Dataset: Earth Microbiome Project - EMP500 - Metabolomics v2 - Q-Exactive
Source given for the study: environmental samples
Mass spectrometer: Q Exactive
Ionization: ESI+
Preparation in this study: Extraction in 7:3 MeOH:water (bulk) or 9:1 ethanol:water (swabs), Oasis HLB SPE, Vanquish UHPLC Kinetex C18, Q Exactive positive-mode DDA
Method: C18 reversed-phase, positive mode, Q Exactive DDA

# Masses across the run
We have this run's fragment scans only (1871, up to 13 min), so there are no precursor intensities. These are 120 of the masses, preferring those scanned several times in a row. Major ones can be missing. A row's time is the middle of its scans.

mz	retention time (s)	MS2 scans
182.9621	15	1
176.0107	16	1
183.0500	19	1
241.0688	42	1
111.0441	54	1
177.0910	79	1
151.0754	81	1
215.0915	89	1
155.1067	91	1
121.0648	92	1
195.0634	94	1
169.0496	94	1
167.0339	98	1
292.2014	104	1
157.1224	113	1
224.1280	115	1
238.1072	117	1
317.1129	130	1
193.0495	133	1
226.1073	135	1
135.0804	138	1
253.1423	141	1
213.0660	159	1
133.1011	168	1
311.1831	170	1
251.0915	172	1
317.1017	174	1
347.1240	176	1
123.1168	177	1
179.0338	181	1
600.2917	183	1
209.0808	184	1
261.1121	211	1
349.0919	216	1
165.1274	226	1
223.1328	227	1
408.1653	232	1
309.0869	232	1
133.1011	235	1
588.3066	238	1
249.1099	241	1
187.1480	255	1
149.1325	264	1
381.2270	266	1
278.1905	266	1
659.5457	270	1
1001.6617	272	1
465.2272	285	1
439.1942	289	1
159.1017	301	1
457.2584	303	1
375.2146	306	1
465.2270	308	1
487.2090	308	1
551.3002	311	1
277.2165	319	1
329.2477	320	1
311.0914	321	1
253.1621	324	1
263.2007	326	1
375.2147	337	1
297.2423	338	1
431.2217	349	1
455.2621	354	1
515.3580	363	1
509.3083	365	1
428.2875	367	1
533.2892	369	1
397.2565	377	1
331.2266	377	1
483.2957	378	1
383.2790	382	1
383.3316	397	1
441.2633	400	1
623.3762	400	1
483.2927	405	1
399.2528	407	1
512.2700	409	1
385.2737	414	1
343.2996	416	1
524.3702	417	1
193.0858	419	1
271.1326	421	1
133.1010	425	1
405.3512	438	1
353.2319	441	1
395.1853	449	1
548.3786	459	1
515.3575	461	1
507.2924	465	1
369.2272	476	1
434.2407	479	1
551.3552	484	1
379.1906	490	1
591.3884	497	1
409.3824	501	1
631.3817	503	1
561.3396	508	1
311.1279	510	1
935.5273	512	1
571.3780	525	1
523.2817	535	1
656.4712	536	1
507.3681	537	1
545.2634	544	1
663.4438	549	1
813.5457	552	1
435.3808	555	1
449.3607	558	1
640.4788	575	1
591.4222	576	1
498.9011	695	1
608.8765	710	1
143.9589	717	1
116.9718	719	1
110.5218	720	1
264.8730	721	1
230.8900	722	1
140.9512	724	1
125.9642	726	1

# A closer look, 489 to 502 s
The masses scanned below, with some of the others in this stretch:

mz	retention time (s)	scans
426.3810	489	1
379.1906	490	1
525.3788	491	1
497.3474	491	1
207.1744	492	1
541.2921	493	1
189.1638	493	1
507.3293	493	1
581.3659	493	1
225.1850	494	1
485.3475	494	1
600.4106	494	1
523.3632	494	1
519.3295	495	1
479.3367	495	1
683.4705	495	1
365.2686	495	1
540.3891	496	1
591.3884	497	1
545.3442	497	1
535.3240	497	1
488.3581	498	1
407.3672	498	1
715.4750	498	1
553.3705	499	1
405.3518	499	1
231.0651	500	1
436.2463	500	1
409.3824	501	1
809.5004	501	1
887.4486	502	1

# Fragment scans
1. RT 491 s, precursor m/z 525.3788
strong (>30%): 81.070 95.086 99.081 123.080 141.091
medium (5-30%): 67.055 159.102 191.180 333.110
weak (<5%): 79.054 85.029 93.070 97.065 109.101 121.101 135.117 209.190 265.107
Tentative composition C30H53O7+. This ion alone may not settle the call. Estimated probability 0.84.
Peaks:
67.055 = C5H7+
79.054 = C6H7+
81.070 = C6H9+
95.086 = C7H11+
99.081 = C6H11O+
123.080 = C8H11O+
141.091 = C8H13O2+
159.102 = C8H15O3+
191.180 = C14H23+
209.190 = C14H25O+
265.107 = C14H17O5+

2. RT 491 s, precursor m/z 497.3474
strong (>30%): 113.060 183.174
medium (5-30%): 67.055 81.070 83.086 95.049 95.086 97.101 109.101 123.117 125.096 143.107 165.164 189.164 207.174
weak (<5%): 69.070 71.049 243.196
The ion is C28H49O7+. Estimated probability 0.92.
Peaks:
67.055 = C5H7+
81.070 = C6H9+
83.086 = C6H11+
95.049 = C6H7O+
95.086 = C7H11+
97.101 = C7H13+
109.101 = C8H13+
113.060 = C6H9O2+
123.117 = C9H15+
125.096 = C8H13O+
143.107 = C8H15O2+
165.164 = C12H21+
183.174 = C12H23O+
189.164 = C14H21+
207.174 = C14H23O+
243.196 = C14H27O3+

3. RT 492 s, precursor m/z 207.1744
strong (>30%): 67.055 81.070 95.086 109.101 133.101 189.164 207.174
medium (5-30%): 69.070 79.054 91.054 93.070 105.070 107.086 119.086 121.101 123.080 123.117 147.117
The ion is C14H23O+. Estimated probability 1.00.
Peaks:
67.055 = C5H7+ loss of C9H16O
69.070 = C5H9+ loss of C9H14O
79.054 = C6H7+ loss of C8H16O
81.070 = C6H9+ loss of C8H14O
91.054 = C7H7+ loss of C7H16O
93.070 = C7H9+ loss of C7H14O
95.086 = C7H11+ loss of C7H12O
105.070 = C8H9+ loss of C6H14O
107.086 = C8H11+ loss of C6H12O
109.101 = C8H13+ loss of C6H10O
119.086 = C9H11+ loss of C5H12O
123.080 = C8H11O+ loss of C6H12
123.117 = C9H15+ loss of C5H8O
133.101 = C10H13+ loss of C4H10O
147.117 = C11H15+ loss of C3H8O
189.164 = C14H21+ loss of H2O
207.174 = C14H23O+ (precursor)

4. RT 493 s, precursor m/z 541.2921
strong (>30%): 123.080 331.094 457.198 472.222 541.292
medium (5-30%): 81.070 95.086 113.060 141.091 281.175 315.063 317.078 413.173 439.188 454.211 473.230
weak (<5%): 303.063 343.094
Neutral losses: C5H8 to 473.230. Tentative formulas, best first: C28H46O8P+, score 0.80; C33H42NaO5+, score 0.11. The first would be C28H45O8P as [M+H]+. Assuming C28H46O8P+: peaks explained: 473.230 C23H38O8P+, 457.198 C22H34O8P+, 439.188 C22H32O7P+, 413.173 C20H30O7P+, 343.094 C15H20O7P+, 331.094 C14H20O7P+, 317.078 C13H18O7P+, 315.063 C13H16O7P+, 303.063 C12H16O7P+, 281.175 C16H25O4+, 141.091 C8H13O2+, 123.080 C8H11O+, 113.060 C6H9O2+, 95.086 C7H11+, 81.070 C6H9+. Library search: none.

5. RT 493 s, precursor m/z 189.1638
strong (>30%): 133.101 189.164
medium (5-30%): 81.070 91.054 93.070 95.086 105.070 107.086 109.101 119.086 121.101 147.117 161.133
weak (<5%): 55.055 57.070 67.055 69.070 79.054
The ion is C14H21+. Estimated probability 1.00.
Peaks:
55.055 = C4H7+ loss of C10H14
67.055 = C5H7+ loss of C9H14
69.070 = C5H9+ loss of C9H12
79.054 = C6H7+ loss of C8H14
81.070 = C6H9+ loss of C8H12
91.054 = C7H7+ loss of C7H14
93.070 = C7H9+ loss of C7H12
95.086 = C7H11+ loss of C7H10
105.070 = C8H9+ loss of C6H12
107.086 = C8H11+ loss of C6H10
109.101 = C8H13+ loss of C6H8
119.086 = C9H11+ loss of C5H10
133.101 = C10H13+ loss of C4H8
147.117 = C11H15+ loss of C3H6
161.133 = C12H17+ loss of C2H4
189.164 = C14H21+ (precursor)

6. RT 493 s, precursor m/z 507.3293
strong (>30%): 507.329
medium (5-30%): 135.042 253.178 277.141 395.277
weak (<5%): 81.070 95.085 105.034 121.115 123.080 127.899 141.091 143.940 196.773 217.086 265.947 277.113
Ion C27H48NaO7+, likely [M+Na]+ of C27H48O7; structure open. Estimated probability 0.78.
Peaks:
81.070 = C6H9+
95.085 = C7H11+
105.034 = C7H5O+
123.080 = C8H11O+
135.042 = C6H8NaO2+
141.091 = C8H13O2+
217.086 = C13H13O3+
253.178 = C13H26NaO3+
277.141 = C14H22NaO4+
395.277 = C21H40NaO5+ loss of C6H8O2
507.329 = C27H48NaO7+ (precursor)

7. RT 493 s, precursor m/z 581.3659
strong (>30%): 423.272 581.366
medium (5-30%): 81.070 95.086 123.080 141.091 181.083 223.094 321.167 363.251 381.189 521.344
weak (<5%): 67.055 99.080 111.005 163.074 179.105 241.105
Tentative composition C30H54NaO9+. Estimated probability 0.57.
Peaks:
81.070 = C6H9+
95.086 = C7H11+
99.080 = C6H11O+
123.080 = C8H11O+
141.091 = C8H13O2+
163.074 = C8H12NaO2+
181.083 = C8H14NaO3+
223.094 = C10H16NaO4+
321.167 = C16H26NaO5+
363.251 = C20H36NaO4+
381.189 = C18H30NaO7+
423.272 = C22H40NaO6+ loss of C8H14O3
521.344 = C28H50NaO7+ loss of C2H4O2
581.366 = C30H54NaO9+ (precursor)

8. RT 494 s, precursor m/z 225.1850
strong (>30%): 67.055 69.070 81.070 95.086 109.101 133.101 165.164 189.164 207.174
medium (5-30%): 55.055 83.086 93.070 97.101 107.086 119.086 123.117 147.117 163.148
The ion is C14H25O2+. Estimated probability 1.00.
Peaks:
55.055 = C4H7+ loss of C10H18O2
67.055 = C5H7+ loss of C9H18O2
69.070 = C5H9+ loss of C9H16O2
81.070 = C6H9+ loss of C8H16O2
83.086 = C6H11+ loss of C8H14O2
93.070 = C7H9+ loss of C7H16O2
95.086 = C7H11+ loss of C7H14O2
97.101 = C7H13+ loss of C7H12O2
107.086 = C8H11+ loss of C6H14O2
109.101 = C8H13+ loss of C6H12O2
119.086 = C9H11+
123.117 = C9H15+ loss of C5H10O2
147.117 = C11H15+
163.148 = C12H19+ loss of C2H6O2
165.164 = C12H21+ loss of C2H4O2
189.164 = C14H21+ loss of 2 H2O
207.174 = C14H23O+ loss of H2O

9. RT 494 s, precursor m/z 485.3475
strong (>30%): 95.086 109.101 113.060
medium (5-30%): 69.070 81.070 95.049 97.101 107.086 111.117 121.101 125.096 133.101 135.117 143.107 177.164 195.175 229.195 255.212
Comes out with scan 6, and together they fit one molecule, C27H48O7, as [M+Na]+ there and [M+H]+ here. That would make the ion C27H49O7+.
Peaks:
69.070 = C5H9+
81.070 = C6H9+
95.049 = C6H7O+
95.086 = C7H11+
97.101 = C7H13+
107.086 = C8H11+
109.101 = C8H13+
111.117 = C8H15+
113.060 = C6H9O2+
125.096 = C8H13O+
133.101 = C10H13+
135.117 = C10H15+
143.107 = C8H15O2+
177.164 = C13H21+
195.175 = C13H23O+
229.195 = C17H25+
255.212 = C19H27+

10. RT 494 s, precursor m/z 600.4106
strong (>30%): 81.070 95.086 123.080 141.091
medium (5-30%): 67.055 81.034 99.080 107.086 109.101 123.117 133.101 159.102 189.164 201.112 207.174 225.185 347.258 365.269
Ion C32H58NO9+, likely [M+NH4]+ of C32H54O9; structure open. Estimated probability 0.99.
Peaks:
67.055 = C5H7+
81.034 = C5H5O+
81.070 = C6H9+
95.086 = C7H11+
99.080 = C6H11O+
107.086 = C8H11+
109.101 = C8H13+
123.080 = C8H11O+
123.117 = C9H15+
133.101 = C10H13+
141.091 = C8H13O2+
159.102 = C8H15O3+
189.164 = C14H21+
201.112 = C10H17O4+
207.174 = C14H23O+
225.185 = C14H25O2+
347.258 = C22H35O3+
365.269 = C22H37O4+

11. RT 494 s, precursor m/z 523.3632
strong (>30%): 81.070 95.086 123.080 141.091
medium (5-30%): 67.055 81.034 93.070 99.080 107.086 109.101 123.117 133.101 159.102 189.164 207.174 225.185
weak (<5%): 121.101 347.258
Tentative composition C30H51O7+. Estimated probability 0.70.
Peaks:
67.055 = C5H7+
81.034 = C5H5O+
81.070 = C6H9+
93.070 = C7H9+
95.086 = C7H11+
99.080 = C6H11O+
107.086 = C8H11+
109.101 = C8H13+
123.080 = C8H11O+
123.117 = C9H15+
133.101 = C10H13+
141.091 = C8H13O2+
159.102 = C8H15O3+
189.164 = C14H21+
207.174 = C14H23O+
225.185 = C14H25O2+
347.258 = C22H35O3+ loss of C8H16O4

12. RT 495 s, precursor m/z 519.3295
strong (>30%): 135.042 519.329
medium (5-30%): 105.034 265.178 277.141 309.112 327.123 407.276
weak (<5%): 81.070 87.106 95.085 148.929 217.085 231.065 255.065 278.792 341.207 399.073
The ion is C28H48NaO7+. This ion alone may not settle the call. Estimated probability 0.90.
Peaks:
81.070 = C6H9+
95.085 = C7H11+
105.034 = C7H5O+
135.042 = C6H8NaO2+
217.085 = C13H13O3+
231.065 = C13H11O4+
265.178 = C14H26NaO3+
277.141 = C14H22NaO4+
407.276 = C22H40NaO5+ loss of C6H8O2
519.329 = C28H48NaO7+ (precursor)

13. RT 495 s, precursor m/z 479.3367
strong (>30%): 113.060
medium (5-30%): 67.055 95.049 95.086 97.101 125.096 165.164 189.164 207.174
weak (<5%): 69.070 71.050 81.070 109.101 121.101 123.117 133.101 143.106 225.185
Tentative composition C28H47O6+. Estimated probability 0.80.
Peaks:
67.055 = C5H7+
81.070 = C6H9+
95.049 = C6H7O+
95.086 = C7H11+
97.101 = C7H13+
109.101 = C8H13+
113.060 = C6H9O2+
125.096 = C8H13O+
133.101 = C10H13+
143.106 = C8H15O2+
165.164 = C12H21+
189.164 = C14H21+
207.174 = C14H23O+

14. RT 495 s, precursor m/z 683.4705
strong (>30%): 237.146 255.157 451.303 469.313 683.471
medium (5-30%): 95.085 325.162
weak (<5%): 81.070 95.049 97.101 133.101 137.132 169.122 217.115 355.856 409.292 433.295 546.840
Ion C36H68NaO10+, likely [M+Na]+ of C36H68O10; structure open. Estimated probability 0.90.
Candidates for C36H68O10 [M+Na]+, with the chance of each:
21% CC(C)CCCC(O)CCC(O)CC(=O)OC(CCCC(C)C)CCC(CC(=O)O)OC(=O)CC(O)CCC(O)CCCC(C)C
79% not listed
Peaks:
81.070 = C6H9+
95.085 = C7H11+
133.101 = C10H13+
137.132 = C10H17+
169.122 = C10H17O2+
237.146 = C12H22NaO3+
255.157 = C12H24NaO4+
325.162 = C15H26NaO6+
409.292 = C22H42NaO5+
451.303 = C24H44NaO6+
469.313 = C24H46NaO7+
683.471 = C36H68NaO10+ (precursor)

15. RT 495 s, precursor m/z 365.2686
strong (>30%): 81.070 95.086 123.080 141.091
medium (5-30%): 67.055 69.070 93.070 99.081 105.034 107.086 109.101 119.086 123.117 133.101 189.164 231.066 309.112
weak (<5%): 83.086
The ion is C22H37O4+. Estimated probability 0.98.
Peaks:
67.055 = C5H7+
69.070 = C5H9+
81.070 = C6H9+
83.086 = C6H11+
93.070 = C7H9+
95.086 = C7H11+
99.081 = C6H11O+
105.034 = C7H5O+
107.086 = C8H11+
109.101 = C8H13+
119.086 = C9H11+
123.080 = C8H11O+
123.117 = C9H15+
133.101 = C10H13+
141.091 = C8H13O2+
189.164 = C14H21+ loss of C8H16O4

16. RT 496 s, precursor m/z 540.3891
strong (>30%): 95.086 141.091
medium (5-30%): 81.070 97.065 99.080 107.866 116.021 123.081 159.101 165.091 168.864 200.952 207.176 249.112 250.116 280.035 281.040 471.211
Tentative composition C30H54NO7+. Estimated probability 0.77.
Peaks:
81.070 = C6H9+
95.086 = C7H11+
97.065 = C6H9O+
99.080 = C6H11O+
123.081 = C8H11O+
141.091 = C8H13O2+
159.101 = C8H15O3+
165.091 = C10H13O2+
249.112 = C14H17O4+

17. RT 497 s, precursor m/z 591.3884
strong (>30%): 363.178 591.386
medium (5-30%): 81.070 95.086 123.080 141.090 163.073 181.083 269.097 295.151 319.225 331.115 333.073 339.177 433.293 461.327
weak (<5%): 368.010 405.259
Low-mass fragments fit 123.080 C8H11O+, 95.086 C7H11+, 81.070 C6H9+. Formula: undetermined. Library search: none.

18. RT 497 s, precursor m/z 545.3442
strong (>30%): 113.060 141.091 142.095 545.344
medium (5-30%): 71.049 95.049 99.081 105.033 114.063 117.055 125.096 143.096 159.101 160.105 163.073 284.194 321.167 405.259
Tentative composition C30H50NaO7+. This ion alone may not settle the call. Estimated probability 0.76.
Peaks:
71.049 = C4H7O+
95.049 = C6H7O+
99.081 = C6H11O+
105.033 = C7H5O+
113.060 = C6H9O2+
117.055 = C5H9O3+
125.096 = C8H13O+
141.091 = C8H13O2+
159.101 = C8H15O3+
163.073 = C8H12NaO2+
321.167 = C16H26NaO5+
545.344 = C30H50NaO7+ (precursor)

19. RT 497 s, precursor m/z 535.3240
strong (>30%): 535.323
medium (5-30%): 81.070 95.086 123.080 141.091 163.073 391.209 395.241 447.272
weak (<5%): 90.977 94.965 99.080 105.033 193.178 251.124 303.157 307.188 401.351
Tentative formulas, best first: C28H48NaO8+, score 0.61. The first would be C28H48O8 as [M+Na]+. Assuming C28H48NaO8+: peaks explained: 447.272 C24H40NaO6+, 395.241 C20H36NaO6+, 391.209 C20H32NaO6+, 307.188 C16H28NaO4+, 303.157 C16H24NaO4+, 163.073 C8H12NaO2+, 141.091 C8H13O2+, 123.080 C8H11O+, 105.033 C7H5O+, 99.080 C6H11O+, 95.086 C7H11+, 81.070 C6H9+. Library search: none.

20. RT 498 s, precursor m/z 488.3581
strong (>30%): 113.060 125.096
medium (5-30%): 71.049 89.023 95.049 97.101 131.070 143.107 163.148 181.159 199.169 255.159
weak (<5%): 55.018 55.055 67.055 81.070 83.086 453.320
Tentative composition C26H50NO7+. Estimated probability 0.80.
Peaks:
71.049 = C4H7O+
83.086 = C6H11+
89.023 = C3H5O3+
95.049 = C6H7O+
97.101 = C7H13+
113.060 = C6H9O2+
125.096 = C8H13O+
131.070 = C6H11O3+
143.107 = C8H15O2+
163.148 = C12H19+
181.159 = C12H21O+
199.169 = C12H23O2+
255.159 = C14H23O4+

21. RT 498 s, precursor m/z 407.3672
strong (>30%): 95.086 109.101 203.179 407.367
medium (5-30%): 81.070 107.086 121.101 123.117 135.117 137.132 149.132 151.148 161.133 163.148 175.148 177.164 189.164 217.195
The ion is C30H47+. Estimated probability 0.97.
Peaks:
81.070 = C6H9+
95.086 = C7H11+
107.086 = C8H11+
109.101 = C8H13+
123.117 = C9H15+
135.117 = C10H15+
137.132 = C10H17+
149.132 = C11H17+
151.148 = C11H19+
161.133 = C12H17+
163.148 = C12H19+
175.148 = C13H19+
177.164 = C13H21+
189.164 = C14H21+
203.179 = C15H23+
217.195 = C16H25+ loss of C14H22
407.367 = C30H47+ (precursor)

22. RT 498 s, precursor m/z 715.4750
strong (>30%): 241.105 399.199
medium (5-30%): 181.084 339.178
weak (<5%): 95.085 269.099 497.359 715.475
Tentative formulas, best first: C40H68NaO9+, score 0.60. The first would be C40H68O9 as [M+Na]+. Assuming C40H68NaO9+: fragment formulas: 399.199 C18H32NaO8+, 339.178 C16H28NaO6+, 241.105 C10H18NaO5+, 181.084 C8H14NaO3+. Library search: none.

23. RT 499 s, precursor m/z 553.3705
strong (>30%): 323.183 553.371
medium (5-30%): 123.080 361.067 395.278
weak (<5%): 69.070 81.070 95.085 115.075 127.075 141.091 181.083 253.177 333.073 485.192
Low-mass fragments fit 123.080 C8H11O+, 115.075 C6H11O2+, 95.085 C7H11+. Formula: undetermined. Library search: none.

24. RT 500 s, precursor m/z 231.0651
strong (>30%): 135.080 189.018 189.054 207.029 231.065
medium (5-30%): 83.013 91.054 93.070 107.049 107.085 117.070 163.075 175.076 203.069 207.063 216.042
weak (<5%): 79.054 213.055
The ion is C13H11O4+.

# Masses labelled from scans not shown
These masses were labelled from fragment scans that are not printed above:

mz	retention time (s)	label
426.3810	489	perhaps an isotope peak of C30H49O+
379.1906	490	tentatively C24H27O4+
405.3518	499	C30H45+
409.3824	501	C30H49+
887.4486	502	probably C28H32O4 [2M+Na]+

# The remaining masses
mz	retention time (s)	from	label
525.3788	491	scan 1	tentatively C30H53O7+
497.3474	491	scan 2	C28H49O7+
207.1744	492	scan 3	C14H23O+
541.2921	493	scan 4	no label
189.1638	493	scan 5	C14H21+
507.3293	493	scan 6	probably C27H48O7 [M+Na]+
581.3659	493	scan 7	tentatively C30H54NaO9+
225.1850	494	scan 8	C14H25O2+
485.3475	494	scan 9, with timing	probably [M+H]+ of the molecule that gives 507.3293 (C27H48O7)
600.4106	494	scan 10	probably C32H54O9 [M+NH4]+
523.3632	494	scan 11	tentatively C30H51O7+
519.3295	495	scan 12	probably C28H48NaO7+
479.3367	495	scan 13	tentatively C28H47O6+
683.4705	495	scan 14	probably C36H68O10 [M+Na]+
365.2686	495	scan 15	C22H37O4+
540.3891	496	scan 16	tentatively C30H54NO7+
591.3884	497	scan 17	no label
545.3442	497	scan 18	tentatively C30H50NaO7+
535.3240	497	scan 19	no label
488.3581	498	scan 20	tentatively C26H50NO7+
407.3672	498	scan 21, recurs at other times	C30H47+ (perhaps background, or a peak's tail)
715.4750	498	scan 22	no label
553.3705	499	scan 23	no label
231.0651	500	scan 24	probably C13H11O4+
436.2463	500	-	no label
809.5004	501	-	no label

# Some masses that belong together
- At 493 s, 2 masses probably come from one molecule, C27H48O7: 507.3293 [M+Na]+ and 485.3475 [M+H]+.